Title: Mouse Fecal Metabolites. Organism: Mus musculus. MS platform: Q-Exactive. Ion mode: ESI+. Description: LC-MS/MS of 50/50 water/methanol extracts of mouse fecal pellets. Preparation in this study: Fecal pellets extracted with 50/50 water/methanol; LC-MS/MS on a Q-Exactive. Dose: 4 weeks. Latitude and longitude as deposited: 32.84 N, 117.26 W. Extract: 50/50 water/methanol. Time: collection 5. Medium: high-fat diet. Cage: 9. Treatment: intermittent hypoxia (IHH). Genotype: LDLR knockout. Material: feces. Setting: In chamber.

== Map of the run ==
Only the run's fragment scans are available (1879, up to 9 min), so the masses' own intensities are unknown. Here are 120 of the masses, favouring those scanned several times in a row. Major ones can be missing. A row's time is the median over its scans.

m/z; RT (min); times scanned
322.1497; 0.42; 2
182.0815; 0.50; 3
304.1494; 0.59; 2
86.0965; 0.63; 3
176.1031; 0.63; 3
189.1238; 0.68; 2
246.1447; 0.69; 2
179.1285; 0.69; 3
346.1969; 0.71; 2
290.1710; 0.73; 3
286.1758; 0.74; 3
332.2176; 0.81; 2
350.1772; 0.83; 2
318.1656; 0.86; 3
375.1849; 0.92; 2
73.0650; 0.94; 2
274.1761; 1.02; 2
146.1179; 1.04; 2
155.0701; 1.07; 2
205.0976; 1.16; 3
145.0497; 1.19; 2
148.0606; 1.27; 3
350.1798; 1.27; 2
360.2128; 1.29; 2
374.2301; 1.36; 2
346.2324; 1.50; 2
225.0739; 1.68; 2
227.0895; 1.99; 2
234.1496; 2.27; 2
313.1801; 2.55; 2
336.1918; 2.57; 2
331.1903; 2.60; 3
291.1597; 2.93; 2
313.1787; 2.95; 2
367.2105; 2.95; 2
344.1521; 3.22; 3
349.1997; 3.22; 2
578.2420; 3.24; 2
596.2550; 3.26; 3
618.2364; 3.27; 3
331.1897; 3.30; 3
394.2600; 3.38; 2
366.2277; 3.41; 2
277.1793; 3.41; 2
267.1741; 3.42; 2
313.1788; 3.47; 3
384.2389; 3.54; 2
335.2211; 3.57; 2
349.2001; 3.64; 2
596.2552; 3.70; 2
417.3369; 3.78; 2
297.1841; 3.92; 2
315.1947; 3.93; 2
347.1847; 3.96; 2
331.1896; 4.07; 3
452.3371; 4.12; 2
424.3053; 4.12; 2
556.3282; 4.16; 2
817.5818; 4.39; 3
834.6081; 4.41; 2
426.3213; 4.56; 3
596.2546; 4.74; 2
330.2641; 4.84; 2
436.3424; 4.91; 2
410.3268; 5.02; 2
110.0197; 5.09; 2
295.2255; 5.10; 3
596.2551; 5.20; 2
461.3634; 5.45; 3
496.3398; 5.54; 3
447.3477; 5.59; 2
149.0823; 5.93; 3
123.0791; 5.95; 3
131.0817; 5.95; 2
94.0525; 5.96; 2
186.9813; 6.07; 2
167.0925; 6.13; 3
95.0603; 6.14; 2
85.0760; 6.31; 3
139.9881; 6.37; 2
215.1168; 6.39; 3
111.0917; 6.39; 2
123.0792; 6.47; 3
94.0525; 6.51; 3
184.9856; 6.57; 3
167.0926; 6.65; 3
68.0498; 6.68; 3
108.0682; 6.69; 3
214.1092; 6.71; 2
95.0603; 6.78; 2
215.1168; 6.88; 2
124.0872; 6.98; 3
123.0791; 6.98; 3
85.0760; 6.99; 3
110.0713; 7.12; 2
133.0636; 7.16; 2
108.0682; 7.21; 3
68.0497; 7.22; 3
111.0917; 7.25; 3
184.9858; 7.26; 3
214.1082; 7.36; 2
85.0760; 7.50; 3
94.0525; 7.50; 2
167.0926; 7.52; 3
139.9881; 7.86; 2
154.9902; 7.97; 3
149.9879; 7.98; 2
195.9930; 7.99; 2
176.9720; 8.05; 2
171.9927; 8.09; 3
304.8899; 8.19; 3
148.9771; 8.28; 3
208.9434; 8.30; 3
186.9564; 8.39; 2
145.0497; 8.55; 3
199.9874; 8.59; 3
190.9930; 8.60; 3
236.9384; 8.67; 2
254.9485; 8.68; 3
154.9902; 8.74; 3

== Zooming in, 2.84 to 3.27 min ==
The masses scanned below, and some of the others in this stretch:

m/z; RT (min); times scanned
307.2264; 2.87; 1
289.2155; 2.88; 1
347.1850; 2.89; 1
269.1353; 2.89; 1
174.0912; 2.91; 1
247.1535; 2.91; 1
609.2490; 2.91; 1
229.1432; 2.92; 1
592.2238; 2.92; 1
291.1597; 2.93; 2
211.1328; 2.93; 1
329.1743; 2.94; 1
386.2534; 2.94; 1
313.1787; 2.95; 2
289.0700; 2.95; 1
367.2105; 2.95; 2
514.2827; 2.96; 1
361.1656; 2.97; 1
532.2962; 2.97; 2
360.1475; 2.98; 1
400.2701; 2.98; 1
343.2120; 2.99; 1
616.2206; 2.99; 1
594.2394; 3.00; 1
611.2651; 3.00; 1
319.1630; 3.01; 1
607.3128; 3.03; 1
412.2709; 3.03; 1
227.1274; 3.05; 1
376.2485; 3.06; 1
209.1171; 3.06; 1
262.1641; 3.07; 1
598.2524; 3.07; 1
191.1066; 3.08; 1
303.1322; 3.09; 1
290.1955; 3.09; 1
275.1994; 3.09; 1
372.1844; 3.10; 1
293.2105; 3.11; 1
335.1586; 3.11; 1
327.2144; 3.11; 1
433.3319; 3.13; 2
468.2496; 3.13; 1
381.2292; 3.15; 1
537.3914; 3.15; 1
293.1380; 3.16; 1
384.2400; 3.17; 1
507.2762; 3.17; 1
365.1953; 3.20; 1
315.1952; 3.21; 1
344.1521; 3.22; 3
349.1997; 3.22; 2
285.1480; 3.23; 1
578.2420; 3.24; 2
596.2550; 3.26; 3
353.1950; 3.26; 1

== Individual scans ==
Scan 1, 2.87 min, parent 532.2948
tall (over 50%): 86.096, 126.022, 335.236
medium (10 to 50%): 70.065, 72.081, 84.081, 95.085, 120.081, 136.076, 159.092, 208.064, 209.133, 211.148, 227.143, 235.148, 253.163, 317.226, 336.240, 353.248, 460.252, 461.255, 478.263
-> Likely formula C26H45NO8S ([M+H]+, ion C26H46NO8S+).
Possible structures for C26H45NO8S [M+H]+ (probability):
0.04 CC(CCC(=O)NCCS(=O)(=O)O)C1CCC2(O)C3C(O)CC4CC(O)CC(O)C4(C)C3CCC12C
0.03 CC(CCC(=O)NCCS(=O)(=O)O)C1CCC2C3C(O)C(O)C4CC(O)CCC4(C)C3CC(O)C12C (in silico)
0.03 CC(CCC(=O)NCCS(=O)(=O)O)C1C(O)CC2C3C(O)C(O)C4CC(O)CCC4(C)C3CCC21C (in silico)
0.90 not listed
Annotated peaks:
478.263 C26H40NO5S+ loss of 3 H2O
460.252 C26H38NO4S+
353.248 C24H33O2+
335.236 C24H31O+
317.226 C24H29+
253.163 C15H25OS+
235.148 C18H19+
227.143 C16H19O+
211.148 C16H19+
209.133 C16H17+
208.064 C7H14NO4S+
136.076 C8H10NO+
126.022 C2H8NO3S+
120.081 C8H10N+
95.085 C7H11+
86.096 C5H12N+
84.081 C5H10N+
72.081 C4H10N+
70.065 C4H8N+

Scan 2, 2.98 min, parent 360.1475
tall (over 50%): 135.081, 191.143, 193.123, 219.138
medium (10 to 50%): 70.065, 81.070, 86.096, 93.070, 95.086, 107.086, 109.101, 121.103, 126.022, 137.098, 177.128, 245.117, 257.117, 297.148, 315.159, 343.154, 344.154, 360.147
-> Likely formula C16H25NO6S ([M+H]+, ion C16H26NO6S+). A better scan would help confirm this.
Possible structures for C16H25NO6S [M+H]+ (probability):
0.14 COc1cc(CCCCCCC(=O)NCCS(=O)(=O)O)ccc1O (in silico)
0.86 not listed
Annotated peaks:
360.147 C16H26NO6S+ precursor
257.117 C16H17O3+
245.117 C15H17O3+
219.138 C14H19O2+ loss of C2H7NO4S
193.123 C12H17O2+ loss of C4H9NO4S
191.143 C13H19O+ loss of C3H7NO5S
177.128 C12H17O+ loss of C4H9NO5S
135.081 C9H11O+
126.022 C2H8NO3S+
109.101 C8H13+
107.086 C8H11+
95.086 C7H11+
93.070 C7H9+
86.096 C5H12N+
81.070 C6H9+
70.065 C4H8N+

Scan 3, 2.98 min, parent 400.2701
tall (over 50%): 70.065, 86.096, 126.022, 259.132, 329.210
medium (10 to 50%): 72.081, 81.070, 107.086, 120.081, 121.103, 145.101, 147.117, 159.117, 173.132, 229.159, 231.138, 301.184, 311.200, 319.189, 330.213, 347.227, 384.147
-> Best ion formula, uncertain: C21H38NO6+. A better scan would help confirm this.
Annotated peaks:
329.210 C21H29O3+
319.189 C19H27O4+
311.200 C21H27O2+
173.132 C13H17+
159.117 C12H15+
147.117 C11H15+
145.101 C11H13+
107.086 C8H11+
81.070 C6H9+

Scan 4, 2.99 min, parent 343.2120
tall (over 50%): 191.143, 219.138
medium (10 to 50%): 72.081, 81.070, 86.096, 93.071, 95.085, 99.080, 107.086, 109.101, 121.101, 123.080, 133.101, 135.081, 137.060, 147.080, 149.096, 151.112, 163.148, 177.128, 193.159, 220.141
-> Candidate ion formulas, none certain: C19H27N4O2+, score 0.32. Precursor loses C6H12O6 to 163.148. Fragments with one fitting formula: 163.148 C12H19+, 133.101 C10H13+, 121.101 C9H13+, 109.101 C8H13+, 107.086 C8H11+, 95.085 C7H11+, 93.071 C7H9+, 86.096 C5H12N+, 81.070 C6H9+, 72.081 C4H10N+. Often a marker: 86.096 (leucine or isoleucine immonium); isomers are possible.

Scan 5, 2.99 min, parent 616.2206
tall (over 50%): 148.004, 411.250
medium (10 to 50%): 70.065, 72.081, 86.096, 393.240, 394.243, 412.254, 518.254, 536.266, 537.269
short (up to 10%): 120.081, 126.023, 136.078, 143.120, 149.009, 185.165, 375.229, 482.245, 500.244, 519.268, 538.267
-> Likely formula C26H43NO10S2 ([M+Na]+, ion C26H43NNaO10S2+). Likely class: Steroids and steroid derivatives.
Possible structures for C26H43NO10S2 [M+Na]+ (probability):
0.07 CC(CCC(=O)NCCS(=O)(=O)O)C1CCC2C3C(=O)CC4CC(OS(=O)(=O)O)CCC4(C)C3CC(O)C12C (in silico)
0.04 CC(CCC(=O)NCCS(=O)(=O)O)C1CCC2C3C(OS(=O)(=O)O)CC4CC(=O)CCC4(C)C3CC(O)C12C (in silico)
0.89 not listed
Annotated peaks:
536.266 C26H43NNaO7S+ loss of SO3
518.254 C26H41NNaO6S+ loss of H2O4S
411.250 C24H36NaO4+
120.081 C8H10N+
86.096 C5H12N+
72.081 C4H10N+
70.065 C4H8N+

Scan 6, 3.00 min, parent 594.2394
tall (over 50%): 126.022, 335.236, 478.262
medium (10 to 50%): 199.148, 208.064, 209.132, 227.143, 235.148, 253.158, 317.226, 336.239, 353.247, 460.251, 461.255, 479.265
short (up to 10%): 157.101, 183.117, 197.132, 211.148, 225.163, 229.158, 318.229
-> Elutes with scan 5, and together they fit one molecule, C26H43NO10S2, as [M+Na]+ there and [M+H]+ here. So this ion is probably C26H44NO10S2+.
Annotated peaks:
460.251 C22H38NO9+ loss of C4H6OS2
353.247 C24H33O2+
335.236 C24H31O+
317.226 C24H29+
253.158 C18H21O+
235.148 C18H19+
229.158 C16H21O+
227.143 C16H19O+
225.163 C17H21+
211.148 C16H19+
209.132 C16H17+
208.064 C7H14NO4S+
199.148 C15H19+
197.132 C15H17+
183.117 C14H15+
157.101 C12H13+
126.022 C2H8NO3S+

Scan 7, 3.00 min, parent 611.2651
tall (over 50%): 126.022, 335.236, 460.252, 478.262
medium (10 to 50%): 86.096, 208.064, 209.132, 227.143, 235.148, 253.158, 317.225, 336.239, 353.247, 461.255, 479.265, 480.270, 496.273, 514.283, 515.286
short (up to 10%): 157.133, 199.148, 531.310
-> Appears at about the same time as scan 5, and the two masses fit one molecule, C26H43NO10S2, as [M+Na]+ there and [M+NH4]+ here. The ion is then C26H47N2O10S2+.
Annotated peaks:
531.310 C26H47N2O7S+ loss of SO3
514.283 C26H44NO7S+ loss of H3NO3S
496.273 C23H46NO6S2+ loss of C3HNO4
460.252 C22H38NO9+ loss of C4H9NOS2
227.143 C16H19O+
208.064 C7H14NO4S+
199.148 C15H19+
157.133 C8H17N2O+
126.022 C2H8NO3S+
86.096 C5H12N+

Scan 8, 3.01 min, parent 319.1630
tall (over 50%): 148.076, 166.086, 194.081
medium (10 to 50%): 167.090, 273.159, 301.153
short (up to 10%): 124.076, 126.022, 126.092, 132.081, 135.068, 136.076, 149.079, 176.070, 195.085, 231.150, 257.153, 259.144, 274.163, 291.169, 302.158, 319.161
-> Candidate ion formulas, none certain: C17H23N2O4+, score 0.46. Precursor loses H2O to 301.153, CH2O2 to 273.159.

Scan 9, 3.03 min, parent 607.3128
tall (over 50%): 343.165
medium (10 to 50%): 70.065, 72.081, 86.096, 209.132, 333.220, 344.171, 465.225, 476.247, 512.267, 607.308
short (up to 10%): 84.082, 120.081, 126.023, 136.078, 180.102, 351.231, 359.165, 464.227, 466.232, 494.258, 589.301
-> Likely formula C33H42N4O7 ([M+H]+, ion C33H43N4O7+).
Annotated peaks:
607.308 C33H43N4O7+ precursor
589.301 C33H41N4O6+ loss of H2O
512.267 C29H38NO7+ loss of C4H5N3
476.247 C32H32N2O2+•
466.232 C26H32N3O5+ loss of C7H11NO2
465.225 C28H33O6+ loss of C5H10N4O
359.165 C24H23O3+
343.165 C19H23N2O4+
333.220 C24H29O+
209.132 C16H17+
180.102 C10H14NO2+
120.081 C8H10N+
86.096 C5H12N+
84.082 C5H10N+
72.081 C4H10N+
70.065 C4H8N+

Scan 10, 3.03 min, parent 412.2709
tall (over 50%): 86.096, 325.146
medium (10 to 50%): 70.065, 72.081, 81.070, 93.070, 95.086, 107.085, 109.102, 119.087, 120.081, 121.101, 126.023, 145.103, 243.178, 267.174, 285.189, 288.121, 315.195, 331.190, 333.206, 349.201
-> Best ion formula, uncertain: C22H38NO6+.

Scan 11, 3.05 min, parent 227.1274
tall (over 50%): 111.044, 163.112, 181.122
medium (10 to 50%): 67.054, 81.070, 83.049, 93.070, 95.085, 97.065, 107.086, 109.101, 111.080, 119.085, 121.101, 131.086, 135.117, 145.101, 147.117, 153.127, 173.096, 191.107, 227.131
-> Ion formula C12H19O4+; adduct and structure open. Possibly formed in the source.
Annotated peaks:
191.107 C12H15O2+ loss of 2 H2O
181.122 C11H17O2+ loss of CH2O2
173.096 C12H13O+ loss of 3 H2O
163.112 C11H15O+ loss of CH2O2 + H2O
153.127 C10H17O+ loss of C2H2O3
147.117 C11H15+ loss of CH4O4
145.101 C11H13+
135.117 C10H15+ loss of C2H4O4
131.086 C10H11+
121.101 C9H13+ loss of C3H6O4
119.085 C9H11+ loss of C3H8O4
111.080 C7H11O+ loss of C5H8O3
111.044 C6H7O2+ loss of C6H12O2
109.101 C8H13+ loss of C4H6O4
107.086 C8H11+ loss of C4H8O4
97.065 C6H9O+ loss of C6H10O3
95.085 C7H11+ loss of C5H8O4
93.070 C7H9+ loss of C5H10O4
83.049 C5H7O+ loss of C7H12O3
81.070 C6H9+ loss of C6H10O4
67.054 C5H7+ loss of C7H12O4

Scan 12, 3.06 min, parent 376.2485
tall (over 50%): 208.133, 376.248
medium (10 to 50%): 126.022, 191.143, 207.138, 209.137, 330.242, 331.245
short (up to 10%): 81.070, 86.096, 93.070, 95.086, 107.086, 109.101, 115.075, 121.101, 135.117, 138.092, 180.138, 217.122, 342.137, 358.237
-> Best ion formula, uncertain: C22H34NO4+.
Annotated peaks:
376.248 C22H34NO4+ precursor
358.237 C22H32NO3+ loss of H2O
330.242 C21H32NO2+ loss of CH2O2
217.122 C14H17O2+ loss of C8H17NO2
208.133 C12H18NO2+ loss of C10H16O2
207.138 C13H19O2+ loss of C9H15NO2
191.143 C13H19O+ loss of C9H15NO3
180.138 C11H18NO+ loss of C11H16O3
138.092 C8H12NO+
135.117 C10H15+
121.101 C9H13+
115.075 C6H11O2+
109.101 C8H13+
107.086 C8H11+
95.086 C7H11+
93.070 C7H9+
86.096 C5H12N+
81.070 C6H9+

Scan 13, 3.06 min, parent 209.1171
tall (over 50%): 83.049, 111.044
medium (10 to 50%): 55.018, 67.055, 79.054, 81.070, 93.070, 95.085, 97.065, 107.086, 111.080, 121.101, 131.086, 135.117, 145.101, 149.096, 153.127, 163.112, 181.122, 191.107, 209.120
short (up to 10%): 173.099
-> Ion formula C12H17O3+; adduct and structure open. Possibly formed in the source.
Annotated peaks:
191.107 C12H15O2+ loss of H2O
181.122 C11H17O2+ loss of CO
163.112 C11H15O+ loss of CH2O2
153.127 C10H17O+ loss of C2O2
149.096 C10H13O+ loss of C2H4O2
145.101 C11H13+ loss of CH2O2 + H2O
135.117 C10H15+ loss of C2H2O3
131.086 C10H11+ loss of C2H6O3
121.101 C9H13+ loss of C3H4O3
111.080 C7H11O+ loss of C5H6O2
111.044 C6H7O2+ loss of C6H10O
107.086 C8H11+ loss of C4H6O3
97.065 C6H9O+ loss of C6H8O2
95.085 C7H11+ loss of C5H6O3
93.070 C7H9+ loss of C5H8O3
83.049 C5H7O+ loss of C7H10O2
81.070 C6H9+ loss of C6H8O3
79.054 C6H7+ loss of C6H10O3
67.055 C5H7+ loss of C7H10O3
55.018 C3H3O+ loss of C9H14O2

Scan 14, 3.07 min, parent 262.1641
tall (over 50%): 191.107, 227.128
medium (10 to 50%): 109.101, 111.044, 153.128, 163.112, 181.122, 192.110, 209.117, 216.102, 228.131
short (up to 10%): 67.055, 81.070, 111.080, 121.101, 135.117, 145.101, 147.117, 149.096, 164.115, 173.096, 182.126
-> Likely formula C12H20O5 ([M+NH4]+, ion C12H24NO5+).
Annotated peaks:
227.128 C12H19O4+ loss of H2O + NH3
209.117 C12H17O3+ loss of 2 H2O + NH3
191.107 C12H15O2+
181.122 C11H17O2+
173.096 C12H13O+
163.112 C11H15O+
153.128 C10H17O+ loss of C2H7NO4
147.117 C11H15+
145.101 C11H13+
135.117 C10H15+
121.101 C9H13+
111.080 C7H11O+ loss of C5H13NO4
111.044 C6H7O2+
109.101 C8H13+ loss of C4H11NO5
81.070 C6H9+ loss of C6H15NO5
67.055 C5H7+ loss of C7H17NO5

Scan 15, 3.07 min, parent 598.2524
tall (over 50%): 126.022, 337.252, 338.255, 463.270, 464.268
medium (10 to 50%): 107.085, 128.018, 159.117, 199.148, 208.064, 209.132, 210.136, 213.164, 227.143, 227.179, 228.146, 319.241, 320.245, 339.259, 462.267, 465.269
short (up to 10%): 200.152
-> Fragments with one fitting formula: 159.117 C12H15+, 107.085 C8H11+.

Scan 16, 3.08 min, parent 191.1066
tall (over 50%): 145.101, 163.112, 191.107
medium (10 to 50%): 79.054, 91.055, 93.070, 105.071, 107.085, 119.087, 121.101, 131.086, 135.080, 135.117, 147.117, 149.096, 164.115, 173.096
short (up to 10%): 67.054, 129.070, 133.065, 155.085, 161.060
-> Ion formula C12H15O2+; adduct and structure open.
Annotated peaks:
191.107 C12H15O2+ precursor
173.096 C12H13O+ loss of H2O
163.112 C11H15O+ loss of CO
161.060 C10H9O2+ loss of C2H6
155.085 C12H11+ loss of 2 H2O
149.096 C10H13O+ loss of C2H2O
147.117 C11H15+ loss of CO2
145.101 C11H13+ loss of CH2O2
135.117 C10H15+ loss of C2O2
135.080 C9H11O+ loss of C3H4O
133.065 C9H9O+ loss of C3H6O
131.086 C10H11+ loss of C2H4O2
129.070 C10H9+ loss of C2H6O2
121.101 C9H13+ loss of C3H2O2
107.085 C8H11+ loss of C4H4O2
105.071 C8H9+ loss of C4H6O2
93.070 C7H9+ loss of C5H6O2
91.055 C7H7+ loss of C5H8O2
79.054 C6H7+ loss of C6H8O2
67.054 C5H7+ loss of C7H8O2

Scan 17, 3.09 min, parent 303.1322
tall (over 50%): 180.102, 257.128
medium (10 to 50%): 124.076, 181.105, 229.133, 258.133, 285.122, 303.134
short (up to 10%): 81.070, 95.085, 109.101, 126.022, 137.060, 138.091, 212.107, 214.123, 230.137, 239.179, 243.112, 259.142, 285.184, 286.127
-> Likely formula C16H18N2O4 ([M+H]+, ion C16H19N2O4+).
Possible structures for C16H18N2O4 [M+H]+ (probability):
0.17 C=CC1=C(C)C(=CC2=C(C)C(CCC(=O)O)C(=O)N2)NC1=O
0.83 not listed
Annotated peaks:
303.134 C16H19N2O4+ precursor
285.122 C16H17N2O3+ loss of H2O
257.128 C15H17N2O2+ loss of CH2O2
243.112 C14H15N2O2+ loss of C2H4O2
229.133 C14H17N2O+ loss of C2H2O3
180.102 C10H14NO2+ loss of C6H5NO2
138.091 C8H12NO+ loss of C8H7NO3
124.076 C7H10NO+ loss of C9H9NO3

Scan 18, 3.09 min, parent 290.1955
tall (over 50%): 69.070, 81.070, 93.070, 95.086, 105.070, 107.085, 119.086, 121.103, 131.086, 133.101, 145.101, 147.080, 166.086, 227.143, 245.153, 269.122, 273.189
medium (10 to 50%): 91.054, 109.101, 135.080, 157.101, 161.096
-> Likely formula C14H24O5 ([M+NH4]+, ion C14H28NO5+). A better scan would help confirm this.
Annotated peaks:
161.096 C11H13O+
157.101 C12H13+
147.080 C10H11O+
145.101 C11H13+
135.080 C9H11O+
133.101 C10H13+
131.086 C10H11+
119.086 C9H11+
109.101 C8H13+ loss of C6H15NO5
107.085 C8H11+
105.070 C8H9+
95.086 C7H11+ loss of C7H17NO5
93.070 C7H9+
91.054 C7H7+
81.070 C6H9+
69.070 C5H9+

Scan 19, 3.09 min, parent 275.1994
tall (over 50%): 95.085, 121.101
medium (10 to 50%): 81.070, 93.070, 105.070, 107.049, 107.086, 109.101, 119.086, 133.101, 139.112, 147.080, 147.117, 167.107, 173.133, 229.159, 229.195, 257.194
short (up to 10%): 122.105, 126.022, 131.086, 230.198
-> Ion formula C18H27O2+; adduct and structure open.
Annotated peaks:
229.195 C17H25+ loss of CH2O2
229.159 C16H21O+ loss of C2H6O
173.133 C13H17+ loss of C5H10O2
167.107 C10H15O2+ loss of C8H12
147.117 C11H15+ loss of C7H12O2
147.080 C10H11O+ loss of C8H16O
139.112 C9H15O+ loss of C9H12O
133.101 C10H13+ loss of C8H14O2
131.086 C10H11+ loss of C8H16O2
121.101 C9H13+ loss of C9H14O2
119.086 C9H11+ loss of C9H16O2
109.101 C8H13+ loss of C10H14O2
107.086 C8H11+ loss of C10H16O2
107.049 C7H7O+ loss of C11H20O
105.070 C8H9+ loss of C10H18O2
95.085 C7H11+ loss of C11H16O2
93.070 C7H9+ loss of C11H18O2
81.070 C6H9+ loss of C12H18O2

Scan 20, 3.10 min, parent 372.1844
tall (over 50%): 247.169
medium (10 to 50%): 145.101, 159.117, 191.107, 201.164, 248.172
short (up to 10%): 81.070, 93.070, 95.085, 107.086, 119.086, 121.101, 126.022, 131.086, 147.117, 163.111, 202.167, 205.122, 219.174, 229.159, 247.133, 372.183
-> Best ion formula, uncertain: C18H30NO5S+.
Annotated peaks:
372.183 C18H30NO5S+ precursor
247.169 C16H23O2+ loss of C2H7NO3S
247.133 C15H19O3+
229.159 C16H21O+
219.174 C15H23O+ loss of C3H7NO4S
205.122 C13H17O2+ loss of C5H13NO3S
201.164 C15H21+ loss of C3H9NO5S
191.107 C12H15O2+ loss of C6H15NO3S
159.117 C12H15+
145.101 C11H13+
131.086 C10H11+
126.022 C2H8NO3S+
119.086 C9H11+

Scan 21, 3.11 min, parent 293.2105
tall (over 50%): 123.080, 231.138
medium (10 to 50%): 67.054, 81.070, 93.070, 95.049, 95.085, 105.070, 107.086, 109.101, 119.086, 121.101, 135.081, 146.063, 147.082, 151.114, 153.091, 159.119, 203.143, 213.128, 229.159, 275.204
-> Likely formula C18H28O3 ([M+H]+, ion C18H29O3+).
Annotated peaks:
231.138 C15H19O2+
229.159 C16H21O+
213.128 C15H17O+
203.143 C14H19O+ loss of C4H10O2
153.091 C9H13O2+ loss of C9H16O
135.081 C9H11O+ loss of C9H18O2
123.080 C8H11O+ loss of C10H18O2
121.101 C9H13+ loss of C9H16O3
119.086 C9H11+ loss of C9H18O3
109.101 C8H13+ loss of C10H16O3
107.086 C8H11+ loss of C10H18O3
105.070 C8H9+ loss of C10H20O3
95.085 C7H11+ loss of C11H18O3
95.049 C6H7O+ loss of C12H22O2
93.070 C7H9+
81.070 C6H9+
67.054 C5H7+

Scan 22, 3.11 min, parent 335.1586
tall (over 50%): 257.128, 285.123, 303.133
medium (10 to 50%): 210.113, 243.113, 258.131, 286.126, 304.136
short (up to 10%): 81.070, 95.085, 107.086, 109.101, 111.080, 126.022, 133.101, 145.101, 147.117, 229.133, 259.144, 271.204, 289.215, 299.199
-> Likely formula C17H22N2O5 ([M+H]+, ion C17H23N2O5+).
Annotated peaks:
303.133 C16H19N2O4+ loss of CH4O
285.123 C16H17N2O3+
259.144 C15H19N2O2+ loss of C2H4O3
257.128 C15H17N2O2+ loss of C2H6O3
243.113 C14H15N2O2+ loss of C3H8O3
229.133 C14H17N2O+ loss of C3H6O4
210.113 C11H16NO3+ loss of C6H7NO2
147.117 C11H15+ loss of C6H8N2O5
145.101 C11H13+ loss of C6H10N2O5
133.101 C10H13+
111.080 C7H11O+
109.101 C8H13+
107.086 C8H11+
95.085 C7H11+
81.070 C6H9+

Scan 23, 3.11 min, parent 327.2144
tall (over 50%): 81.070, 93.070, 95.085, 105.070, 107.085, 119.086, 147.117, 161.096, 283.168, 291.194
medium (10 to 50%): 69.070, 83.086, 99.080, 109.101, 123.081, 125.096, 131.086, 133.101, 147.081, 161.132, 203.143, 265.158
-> Best ion formula, uncertain: C18H31O5+.
Annotated peaks:
291.194 C18H27O3+ loss of 2 H2O
161.132 C12H17+ loss of C6H14O5
161.096 C11H13O+
147.117 C11H15+ loss of C7H16O5
147.081 C10H11O+
133.101 C10H13+ loss of C8H18O5
131.086 C10H11+
125.096 C8H13O+
123.081 C8H11O+
119.086 C9H11+
109.101 C8H13+
107.085 C8H11+
105.070 C8H9+
99.080 C6H11O+
95.085 C7H11+
93.070 C7H9+
83.086 C6H11+
81.070 C6H9+
69.070 C5H9+

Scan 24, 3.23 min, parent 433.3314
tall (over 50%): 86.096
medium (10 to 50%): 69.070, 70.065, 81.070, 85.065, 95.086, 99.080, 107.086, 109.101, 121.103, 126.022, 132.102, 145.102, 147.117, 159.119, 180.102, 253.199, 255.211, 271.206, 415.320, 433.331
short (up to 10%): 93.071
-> Precursor loses H2O to 415.320. Fragments with one fitting formula: 147.117 C11H15+, 145.102 C11H13+, 109.101 C8H13+, 107.086 C8H11+, 95.086 C7H11+, 93.071 C7H9+, 86.096 C5H12N+, 81.070 C6H9+, 70.065 C4H8N+, 69.070 C5H9+. Often a marker: 86.096 (leucine or isoleucine immonium); isomers are possible.

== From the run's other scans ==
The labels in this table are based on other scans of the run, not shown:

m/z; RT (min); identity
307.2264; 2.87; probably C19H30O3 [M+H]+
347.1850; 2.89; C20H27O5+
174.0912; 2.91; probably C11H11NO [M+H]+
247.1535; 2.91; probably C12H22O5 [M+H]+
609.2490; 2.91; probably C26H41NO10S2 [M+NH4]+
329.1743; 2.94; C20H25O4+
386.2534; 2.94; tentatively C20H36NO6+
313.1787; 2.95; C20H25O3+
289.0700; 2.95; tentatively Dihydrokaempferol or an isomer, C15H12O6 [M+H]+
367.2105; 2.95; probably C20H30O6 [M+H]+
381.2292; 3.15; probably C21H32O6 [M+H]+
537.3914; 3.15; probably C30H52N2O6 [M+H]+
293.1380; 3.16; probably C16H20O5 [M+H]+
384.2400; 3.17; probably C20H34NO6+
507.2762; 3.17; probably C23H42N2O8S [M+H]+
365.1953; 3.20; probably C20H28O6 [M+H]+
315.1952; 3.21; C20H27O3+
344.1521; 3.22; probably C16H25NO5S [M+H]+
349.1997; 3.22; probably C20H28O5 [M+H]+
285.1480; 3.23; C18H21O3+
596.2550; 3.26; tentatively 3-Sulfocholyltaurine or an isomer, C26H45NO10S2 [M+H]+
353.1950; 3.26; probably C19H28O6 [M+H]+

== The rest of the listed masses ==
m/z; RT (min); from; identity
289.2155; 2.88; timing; probably [M+H-H2O]+ of the molecule that gives 307.2264 (C19H30O3)
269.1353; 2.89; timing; probably [M+Na]+ of the molecule that gives 247.1535 (C12H22O5)
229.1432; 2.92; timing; probably [M+H-H2O]+ of the molecule that gives 247.1535 (C12H22O5)
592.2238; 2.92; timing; probably [M+H]+ of the molecule that gives 609.2490 (C26H41NO10S2)
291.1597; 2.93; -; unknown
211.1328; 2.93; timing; probably [M+H-2H2O]+ of the molecule that gives 247.1535 (C12H22O5)
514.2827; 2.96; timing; probably [M+H-H2O]+ of the molecule that gives 532.2962 (C26H45NO8S)
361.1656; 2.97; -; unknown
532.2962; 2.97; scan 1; probably C26H45NO8S [M+H]+
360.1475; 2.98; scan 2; probably C16H25NO6S [M+H]+
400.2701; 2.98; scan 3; tentatively C21H38NO6+
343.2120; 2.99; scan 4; unknown
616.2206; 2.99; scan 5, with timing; probably [M+Na]+ of the molecule that gives 594.2394 (C26H43NO10S2)
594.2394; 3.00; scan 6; probably C26H43NO10S2 [M+H]+
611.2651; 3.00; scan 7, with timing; probably [M+NH4]+ of the molecule that gives 594.2394 (C26H43NO10S2)
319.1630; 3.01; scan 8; unknown
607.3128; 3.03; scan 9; probably C33H42N4O7 [M+H]+
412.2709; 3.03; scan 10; tentatively C22H38NO6+
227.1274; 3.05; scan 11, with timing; probably [M+H-H2O]+ of the molecule that gives 262.1641 (C12H20O5)
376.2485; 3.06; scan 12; tentatively C22H34NO4+
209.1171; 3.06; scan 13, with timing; probably [M+H-2H2O]+ of the molecule that gives 262.1641 (C12H20O5)
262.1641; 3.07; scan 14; probably C12H20O5 [M+NH4]+
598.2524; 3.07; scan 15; unknown
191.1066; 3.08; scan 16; C12H15O2+
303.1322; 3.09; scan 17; probably C16H18N2O4 [M+H]+
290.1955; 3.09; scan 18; probably C14H24O5 [M+NH4]+
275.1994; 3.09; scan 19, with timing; probably [M+H-H2O]+ of the molecule that gives 293.2105 (C18H28O3)
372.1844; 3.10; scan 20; tentatively C18H30NO5S+
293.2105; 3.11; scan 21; probably C18H28O3 [M+H]+
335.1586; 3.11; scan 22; probably C17H22N2O5 [M+H]+
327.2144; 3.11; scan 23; tentatively C18H31O5+
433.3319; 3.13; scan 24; unknown
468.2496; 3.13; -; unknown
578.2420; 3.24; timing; probably [M+H-H2O]+ of the molecule that gives 596.2550 (tentatively 3-Sulfocholyltaurine or an isomer)

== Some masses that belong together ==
- At 2.87 min, 2 masses probably come from one molecule, C19H30O3: 307.2264 [M+H]+ and 289.2155 [M+H-H2O]+.
- At 2.91 min, 4 masses probably come from one molecule, C12H22O5: 247.1535 [M+H]+, 269.1353 [M+Na]+, 229.1432 [M+H-H2O]+ and 211.1328 [M+H-2H2O]+.
- At 2.91 min, 2 masses probably come from one molecule, C26H41NO10S2: 609.2490 [M+NH4]+ and 592.2238 [M+H]+.
- At 2.97 min, 2 masses probably come from one molecule, C26H45NO8S: 532.2962 [M+H]+ and 514.2827 [M+H-H2O]+.
- At 3.00 min, 3 masses probably come from one molecule, C26H43NO10S2: 594.2394 [M+H]+, 616.2206 [M+Na]+ and 611.2651 [M+NH4]+.
- At 3.07 min, 3 masses probably come from one molecule, C12H20O5: 262.1641 [M+NH4]+, 227.1274 [M+H-H2O]+ and 209.1171 [M+H-2H2O]+.
- At 3.11 min, 2 masses probably come from one molecule, C18H28O3: 293.2105 [M+H]+ and 275.1994 [M+H-H2O]+.
- At 3.26 min, 2 masses probably come from one molecule, tentatively 3-Sulfocholyltaurine or an isomer (C26H45NO10S2): 596.2550 [M+H]+ and 578.2420 [M+H-H2O]+.